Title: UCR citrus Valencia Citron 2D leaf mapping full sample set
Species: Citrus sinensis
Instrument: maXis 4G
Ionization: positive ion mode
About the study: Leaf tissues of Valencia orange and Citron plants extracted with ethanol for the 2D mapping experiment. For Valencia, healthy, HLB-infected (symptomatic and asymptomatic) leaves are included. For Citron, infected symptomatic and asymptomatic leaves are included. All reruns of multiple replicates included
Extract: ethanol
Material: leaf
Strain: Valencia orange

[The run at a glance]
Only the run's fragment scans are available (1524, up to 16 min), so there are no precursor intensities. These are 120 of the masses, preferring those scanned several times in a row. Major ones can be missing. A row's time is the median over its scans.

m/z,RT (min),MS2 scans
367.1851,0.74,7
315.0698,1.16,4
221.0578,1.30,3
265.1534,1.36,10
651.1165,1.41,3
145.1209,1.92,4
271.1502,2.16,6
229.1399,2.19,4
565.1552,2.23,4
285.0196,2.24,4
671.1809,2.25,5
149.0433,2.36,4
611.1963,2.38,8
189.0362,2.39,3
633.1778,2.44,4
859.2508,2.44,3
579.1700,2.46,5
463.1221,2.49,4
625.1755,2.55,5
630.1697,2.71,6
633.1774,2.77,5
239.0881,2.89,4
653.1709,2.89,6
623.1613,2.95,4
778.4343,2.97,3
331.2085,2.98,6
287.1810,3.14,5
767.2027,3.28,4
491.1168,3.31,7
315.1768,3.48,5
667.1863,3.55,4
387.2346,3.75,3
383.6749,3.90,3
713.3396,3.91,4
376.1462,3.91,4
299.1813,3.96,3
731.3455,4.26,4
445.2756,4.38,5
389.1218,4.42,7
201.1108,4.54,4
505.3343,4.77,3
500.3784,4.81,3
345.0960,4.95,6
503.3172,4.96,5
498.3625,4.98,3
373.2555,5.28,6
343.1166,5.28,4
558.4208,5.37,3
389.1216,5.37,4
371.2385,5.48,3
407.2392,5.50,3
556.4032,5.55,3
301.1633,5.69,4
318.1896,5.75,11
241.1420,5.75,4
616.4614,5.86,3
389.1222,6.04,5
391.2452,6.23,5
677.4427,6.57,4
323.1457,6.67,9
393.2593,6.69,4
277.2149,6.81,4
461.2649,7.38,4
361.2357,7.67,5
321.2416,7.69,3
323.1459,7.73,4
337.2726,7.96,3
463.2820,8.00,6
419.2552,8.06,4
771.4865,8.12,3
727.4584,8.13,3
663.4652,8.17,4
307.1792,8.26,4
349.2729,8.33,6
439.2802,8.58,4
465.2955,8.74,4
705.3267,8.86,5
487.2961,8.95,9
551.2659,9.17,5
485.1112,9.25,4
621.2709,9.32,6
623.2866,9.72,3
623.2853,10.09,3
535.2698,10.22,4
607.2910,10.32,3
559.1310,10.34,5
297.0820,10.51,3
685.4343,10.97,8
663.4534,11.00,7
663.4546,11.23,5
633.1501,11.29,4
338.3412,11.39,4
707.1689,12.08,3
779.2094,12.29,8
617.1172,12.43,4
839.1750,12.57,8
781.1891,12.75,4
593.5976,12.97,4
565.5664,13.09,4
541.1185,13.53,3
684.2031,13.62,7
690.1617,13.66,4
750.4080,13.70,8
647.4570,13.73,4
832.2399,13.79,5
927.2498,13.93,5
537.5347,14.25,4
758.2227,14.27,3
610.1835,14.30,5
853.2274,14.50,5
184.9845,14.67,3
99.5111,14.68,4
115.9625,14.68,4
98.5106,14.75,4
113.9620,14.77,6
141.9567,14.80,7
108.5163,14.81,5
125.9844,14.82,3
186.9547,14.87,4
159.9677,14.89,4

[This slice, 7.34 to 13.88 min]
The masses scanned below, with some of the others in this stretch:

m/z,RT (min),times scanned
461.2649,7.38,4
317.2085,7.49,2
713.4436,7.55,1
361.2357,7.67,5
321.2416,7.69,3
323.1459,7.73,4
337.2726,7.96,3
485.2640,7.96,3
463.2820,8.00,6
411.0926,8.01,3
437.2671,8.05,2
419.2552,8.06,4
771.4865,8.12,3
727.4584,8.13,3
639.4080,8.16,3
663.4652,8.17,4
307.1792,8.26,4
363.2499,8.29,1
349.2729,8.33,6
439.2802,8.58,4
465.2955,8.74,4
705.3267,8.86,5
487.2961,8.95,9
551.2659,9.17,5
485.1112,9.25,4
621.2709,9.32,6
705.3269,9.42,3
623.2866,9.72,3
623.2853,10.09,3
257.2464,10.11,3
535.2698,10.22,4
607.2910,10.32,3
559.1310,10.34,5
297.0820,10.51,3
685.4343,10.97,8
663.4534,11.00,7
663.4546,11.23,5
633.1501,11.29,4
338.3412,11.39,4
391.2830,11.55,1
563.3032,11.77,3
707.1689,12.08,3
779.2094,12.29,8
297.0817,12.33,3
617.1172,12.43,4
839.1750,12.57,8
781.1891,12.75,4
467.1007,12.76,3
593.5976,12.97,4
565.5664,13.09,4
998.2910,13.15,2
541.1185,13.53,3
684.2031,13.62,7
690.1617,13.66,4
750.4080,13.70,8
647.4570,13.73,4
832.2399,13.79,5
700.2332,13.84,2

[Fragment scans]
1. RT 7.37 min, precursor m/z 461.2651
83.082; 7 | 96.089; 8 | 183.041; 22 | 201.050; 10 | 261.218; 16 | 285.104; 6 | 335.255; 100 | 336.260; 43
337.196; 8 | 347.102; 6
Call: Ion C23H42O7P+, likely [M+H]+ of C23H41O7P; structure open. This scan alone may not settle the call.
Peaks: 183.041 C5H12O5P+; 335.255 C21H35O3+
Candidates for C23H41O7P [M+H]+, with the chance of each: 28% CCC=CCC=CCC=CCCCCCCCC(=O)OCC(O)COP(=O)(O)OCC; 22% CCCCCC=CCC=CCC=CCCCCC(=O)OCC(O)COP(=O)(O)OCC; 50% none of these

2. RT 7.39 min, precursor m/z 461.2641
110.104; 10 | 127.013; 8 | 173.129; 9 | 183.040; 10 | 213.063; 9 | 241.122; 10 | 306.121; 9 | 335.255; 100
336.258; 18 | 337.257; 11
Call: Ion C23H42O7P+, likely [M+H]+ of C23H41O7P; structure open. This scan alone may not settle the call.
Peaks: 183.040 C5H12O5P+; 241.122 C16H17O2+; 335.255 C21H35O3+
Candidates for C23H41O7P [M+H]+, with the chance of each: 28% CCC=CCC=CCC=CCCCCCCCC(=O)OCC(O)COP(=O)(O)OCC; 22% CCCCCC=CCC=CCC=CCCCCC(=O)OCC(O)COP(=O)(O)OCC; 50% none of these

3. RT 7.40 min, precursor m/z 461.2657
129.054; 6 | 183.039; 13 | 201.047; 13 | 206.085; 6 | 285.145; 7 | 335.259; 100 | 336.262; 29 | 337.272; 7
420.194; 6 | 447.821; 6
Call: Ion C23H42O7P+, likely [M+H]+ of C23H41O7P; structure open.
Peaks: 129.054 C6H9O3+; 285.145 C11H26O6P+; 335.259 C21H35O3+; 337.272 C21H37O3+

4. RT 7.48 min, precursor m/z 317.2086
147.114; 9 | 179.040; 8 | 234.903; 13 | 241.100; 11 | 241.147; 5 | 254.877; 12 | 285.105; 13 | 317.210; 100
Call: Composition C18H30NaO3+; not identified further. This ion alone may not settle the call.

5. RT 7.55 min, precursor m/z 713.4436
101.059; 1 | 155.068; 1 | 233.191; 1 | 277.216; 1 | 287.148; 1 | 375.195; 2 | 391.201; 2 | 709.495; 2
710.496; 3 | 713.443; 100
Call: Ion formula probably C36H66NaO12+.
Peaks: 101.059 C5H9O2+; 233.191 C16H25O+; 277.216 C18H29O2+; 713.443 precursor
Candidates for C36H66O12 [M+Na]+, with the chance of each: 22% Octoxynol-11, CC(C)(C)CC(C)(C)c1ccc(OCCOCCOCCOCCOCCOCCOCCOCCOCCOCCOCCO)cc1; 4% CCCCCCCCc1ccc(OCCOCCOCCOCCOCCOCCOCCOCCOCCOCCOCCO)cc1; 74% none of these

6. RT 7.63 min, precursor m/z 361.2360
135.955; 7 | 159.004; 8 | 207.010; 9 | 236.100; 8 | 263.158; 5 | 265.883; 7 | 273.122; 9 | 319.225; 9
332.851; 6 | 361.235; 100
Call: Ion formula probably C20H34NaO4+. This scan alone may not settle the call.

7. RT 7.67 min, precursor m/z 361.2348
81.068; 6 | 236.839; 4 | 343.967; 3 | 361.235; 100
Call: Ion formula probably C20H34NaO4+.

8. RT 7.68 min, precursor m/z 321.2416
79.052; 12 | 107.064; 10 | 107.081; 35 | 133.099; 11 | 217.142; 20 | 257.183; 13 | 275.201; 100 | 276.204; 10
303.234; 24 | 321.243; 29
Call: Ion C20H33O3+, likely [M+H]+ of C20H32O3; structure open.

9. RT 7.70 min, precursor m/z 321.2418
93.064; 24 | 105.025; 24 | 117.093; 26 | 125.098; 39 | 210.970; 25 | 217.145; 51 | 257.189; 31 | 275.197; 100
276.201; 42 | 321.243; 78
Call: Ion formula probably C20H33O3+. Some main peaks are unassigned, so the spectrum may be mixed.

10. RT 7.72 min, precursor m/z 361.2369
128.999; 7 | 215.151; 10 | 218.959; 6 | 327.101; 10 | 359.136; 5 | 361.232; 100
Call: Ion formula probably C20H34NaO4+. This scan alone may not settle the call.

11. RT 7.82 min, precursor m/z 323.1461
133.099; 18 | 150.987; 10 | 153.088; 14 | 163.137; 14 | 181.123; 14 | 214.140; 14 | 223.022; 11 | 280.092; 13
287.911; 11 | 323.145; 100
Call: Formula: undetermined. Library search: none.

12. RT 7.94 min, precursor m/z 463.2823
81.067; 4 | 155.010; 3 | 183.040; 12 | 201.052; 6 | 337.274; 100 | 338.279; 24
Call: [M+H]+ of C23H43O7P; a weak lead is CCCCCC=CCC=CCCCCCCCC(=O)OCC(O)COP(=O)(O)OCC or something close to it.
Peaks: 201.052 C5H14O6P+; 337.274 C21H37O3+
Candidates for C23H43O7P [M+H]+, with the chance of each: 41% CCCCCC=CCC=CCCCCCCCC(=O)OCC(O)COP(=O)(O)OCC; 5% CCCCCC=CCC=CCCCCCCCC(=O)OC(CO)COP(=O)(O)OCC (in silico); 54% none of these

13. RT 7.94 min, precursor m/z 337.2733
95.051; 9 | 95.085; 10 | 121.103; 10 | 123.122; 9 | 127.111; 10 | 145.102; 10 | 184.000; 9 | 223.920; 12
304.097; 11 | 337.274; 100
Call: Ion formula probably C21H37O3+. Possibly formed in the source.

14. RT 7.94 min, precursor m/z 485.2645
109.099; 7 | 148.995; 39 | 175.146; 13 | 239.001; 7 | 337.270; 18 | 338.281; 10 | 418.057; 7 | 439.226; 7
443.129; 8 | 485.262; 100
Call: Appears at about the same time as scan 12, and the two masses fit one molecule, C23H43O7P, as [M+H]+ there and [M+Na]+ here. So this ion is probably C23H43NaO7P+.

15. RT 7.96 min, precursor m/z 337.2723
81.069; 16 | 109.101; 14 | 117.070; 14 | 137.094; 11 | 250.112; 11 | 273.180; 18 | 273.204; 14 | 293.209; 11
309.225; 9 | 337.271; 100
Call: Composition C21H37O3+; not identified further. This scan alone may not settle the call.

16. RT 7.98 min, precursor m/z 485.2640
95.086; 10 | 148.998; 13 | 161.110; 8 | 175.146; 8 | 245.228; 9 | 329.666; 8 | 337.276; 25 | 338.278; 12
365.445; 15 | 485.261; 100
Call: Appears at about the same time as scan 12, and together they fit one molecule, C23H43O7P, as [M+H]+ there and [M+Na]+ here. That would make the ion C23H43NaO7P+.

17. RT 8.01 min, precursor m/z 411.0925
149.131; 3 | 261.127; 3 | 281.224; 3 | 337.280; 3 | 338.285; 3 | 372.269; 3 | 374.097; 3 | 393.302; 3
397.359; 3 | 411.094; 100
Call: Ion formula probably C22H16N2NaO5+. This scan alone may not settle the call.

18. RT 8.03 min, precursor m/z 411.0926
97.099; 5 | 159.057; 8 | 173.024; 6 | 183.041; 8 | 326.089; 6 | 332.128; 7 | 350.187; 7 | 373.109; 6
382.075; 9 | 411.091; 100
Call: Ion formula probably C22H16N2NaO5+. This scan alone may not settle the call.

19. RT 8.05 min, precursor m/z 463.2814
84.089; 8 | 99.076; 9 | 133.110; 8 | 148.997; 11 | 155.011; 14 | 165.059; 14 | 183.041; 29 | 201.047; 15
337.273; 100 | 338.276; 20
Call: Likely CCCCCC=CCC=CCCCCCCCC(=O)OCC(O)COP(=O)(O)OCC or a close isomer (C23H43O7P, [M+H]+).
Peaks: 183.041 C5H12O5P+; 337.273 C21H37O3+

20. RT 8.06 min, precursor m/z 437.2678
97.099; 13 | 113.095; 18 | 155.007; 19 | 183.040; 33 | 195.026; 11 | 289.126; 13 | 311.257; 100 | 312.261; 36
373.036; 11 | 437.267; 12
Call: Ion C21H42O7P+, likely [M+H]+ of C21H41O7P; structure open. This scan alone may not settle the call.
Peaks: 113.095 C7H13O+; 183.040 C5H12O5P+; 311.257 C19H35O3+; 437.267 precursor
Candidates for C21H41O7P [M+H]+, with the chance of each: 15% CCCCCCC=CCCCCCCCC(=O)OCC(O)COP(=O)(O)OCC (in silico); 85% none of these

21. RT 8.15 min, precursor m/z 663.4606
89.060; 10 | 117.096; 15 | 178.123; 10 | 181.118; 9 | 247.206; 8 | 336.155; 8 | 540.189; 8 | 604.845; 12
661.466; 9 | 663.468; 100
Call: Ion formula probably C35H65O11+. What was isolated is the M+2 isotope of that ion.

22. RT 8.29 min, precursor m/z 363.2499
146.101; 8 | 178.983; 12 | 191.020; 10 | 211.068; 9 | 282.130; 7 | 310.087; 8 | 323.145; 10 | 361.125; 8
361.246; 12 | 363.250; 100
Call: Ion formula probably C22H35O4+. This scan alone may not settle the call.

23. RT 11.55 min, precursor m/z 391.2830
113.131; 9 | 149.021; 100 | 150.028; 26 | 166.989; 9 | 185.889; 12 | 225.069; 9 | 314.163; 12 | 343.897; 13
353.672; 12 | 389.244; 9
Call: Ion formula probably C24H39O4+. Some main peaks are unassigned, so the spectrum may be mixed.

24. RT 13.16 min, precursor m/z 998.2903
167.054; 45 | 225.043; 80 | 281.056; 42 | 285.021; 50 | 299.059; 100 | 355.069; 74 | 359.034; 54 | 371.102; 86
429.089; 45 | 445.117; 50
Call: Reads as siloxane background ion. This scan alone may not settle the call.

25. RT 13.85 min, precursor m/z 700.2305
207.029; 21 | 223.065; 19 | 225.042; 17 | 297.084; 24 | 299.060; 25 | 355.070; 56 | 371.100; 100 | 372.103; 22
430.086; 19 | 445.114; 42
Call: Reads as siloxane background ion. This scan alone may not settle the call.

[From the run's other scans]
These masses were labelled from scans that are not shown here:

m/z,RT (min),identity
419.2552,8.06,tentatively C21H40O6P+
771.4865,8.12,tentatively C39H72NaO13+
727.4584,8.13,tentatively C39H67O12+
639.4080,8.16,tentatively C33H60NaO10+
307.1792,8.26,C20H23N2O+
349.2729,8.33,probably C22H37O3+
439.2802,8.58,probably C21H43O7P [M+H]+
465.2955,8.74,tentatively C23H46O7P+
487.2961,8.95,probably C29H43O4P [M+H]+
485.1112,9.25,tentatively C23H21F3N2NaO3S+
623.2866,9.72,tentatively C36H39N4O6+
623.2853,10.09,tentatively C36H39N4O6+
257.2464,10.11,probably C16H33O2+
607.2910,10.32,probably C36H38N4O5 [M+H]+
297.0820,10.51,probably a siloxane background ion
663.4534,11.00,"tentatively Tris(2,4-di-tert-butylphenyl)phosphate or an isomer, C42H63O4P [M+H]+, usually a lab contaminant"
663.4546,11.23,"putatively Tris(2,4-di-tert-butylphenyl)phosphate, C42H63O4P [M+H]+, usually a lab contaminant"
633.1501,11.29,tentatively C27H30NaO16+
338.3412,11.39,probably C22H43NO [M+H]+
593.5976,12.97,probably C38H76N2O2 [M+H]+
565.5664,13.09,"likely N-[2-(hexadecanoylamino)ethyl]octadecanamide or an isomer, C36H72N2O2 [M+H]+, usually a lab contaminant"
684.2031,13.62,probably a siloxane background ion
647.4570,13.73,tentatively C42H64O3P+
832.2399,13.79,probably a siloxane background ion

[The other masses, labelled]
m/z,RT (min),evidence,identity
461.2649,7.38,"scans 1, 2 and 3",probably C23H41O7P [M+H]+
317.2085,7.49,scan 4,probably C18H30NaO3+
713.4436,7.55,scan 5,tentatively C36H66NaO12+
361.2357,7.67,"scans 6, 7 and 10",tentatively C20H34NaO4+
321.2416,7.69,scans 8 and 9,probably C20H32O3 [M+H]+
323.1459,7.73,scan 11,not assigned
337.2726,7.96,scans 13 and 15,tentatively C21H37O3+
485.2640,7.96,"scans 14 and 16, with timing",probably [M+Na]+ of the molecule that gives 463.2820 (likely CCCCCC=CCC=CCCCCCCCC(=O)OCC(O)COP(=O)(O)OCC or an isomer)
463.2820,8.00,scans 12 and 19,"likely CCCCCC=CCC=CCCCCCCCC(=O)OCC(O)COP(=O)(O)OCC or an isomer, C23H43O7P [M+H]+"
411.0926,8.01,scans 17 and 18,tentatively C22H16N2NaO5+
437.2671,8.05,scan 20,probably C21H41O7P [M+H]+
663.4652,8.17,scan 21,perhaps an isotope peak of C35H65O11+
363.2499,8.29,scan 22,tentatively C22H35O4+
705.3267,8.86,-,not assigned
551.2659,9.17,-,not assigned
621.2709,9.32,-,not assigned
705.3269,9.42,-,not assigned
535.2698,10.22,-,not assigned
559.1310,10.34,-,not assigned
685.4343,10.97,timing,"probably [M+Na]+ of the molecule that gives 663.4534 (tentatively Tris(2,4-di-tert-butylphenyl)phosphate or an isomer), usually a lab contaminant"
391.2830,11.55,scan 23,tentatively C24H39O4+ (the spectrum may be mixed)
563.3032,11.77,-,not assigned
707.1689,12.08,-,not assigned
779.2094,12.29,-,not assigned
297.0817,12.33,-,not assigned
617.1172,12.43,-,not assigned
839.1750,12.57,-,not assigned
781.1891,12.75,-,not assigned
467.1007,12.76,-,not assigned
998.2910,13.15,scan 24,probably a siloxane background ion
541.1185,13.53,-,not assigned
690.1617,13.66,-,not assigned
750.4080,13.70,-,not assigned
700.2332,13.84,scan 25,probably a siloxane background ion

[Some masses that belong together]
- At 8.00 min, 2 masses probably come from one molecule, likely CCCCCC=CCC=CCCCCCCCC(=O)OCC(O)COP(=O)(O)OCC or an isomer (C23H43O7P): 463.2820 [M+H]+ and 485.2640 [M+Na]+.
- At 11.00 min, 2 masses probably come from one molecule, tentatively Tris(2,4-di-tert-butylphenyl)phosphate or an isomer (C42H63O4P), usually a lab contaminant: 663.4534 [M+H]+ and 685.4343 [M+Na]+.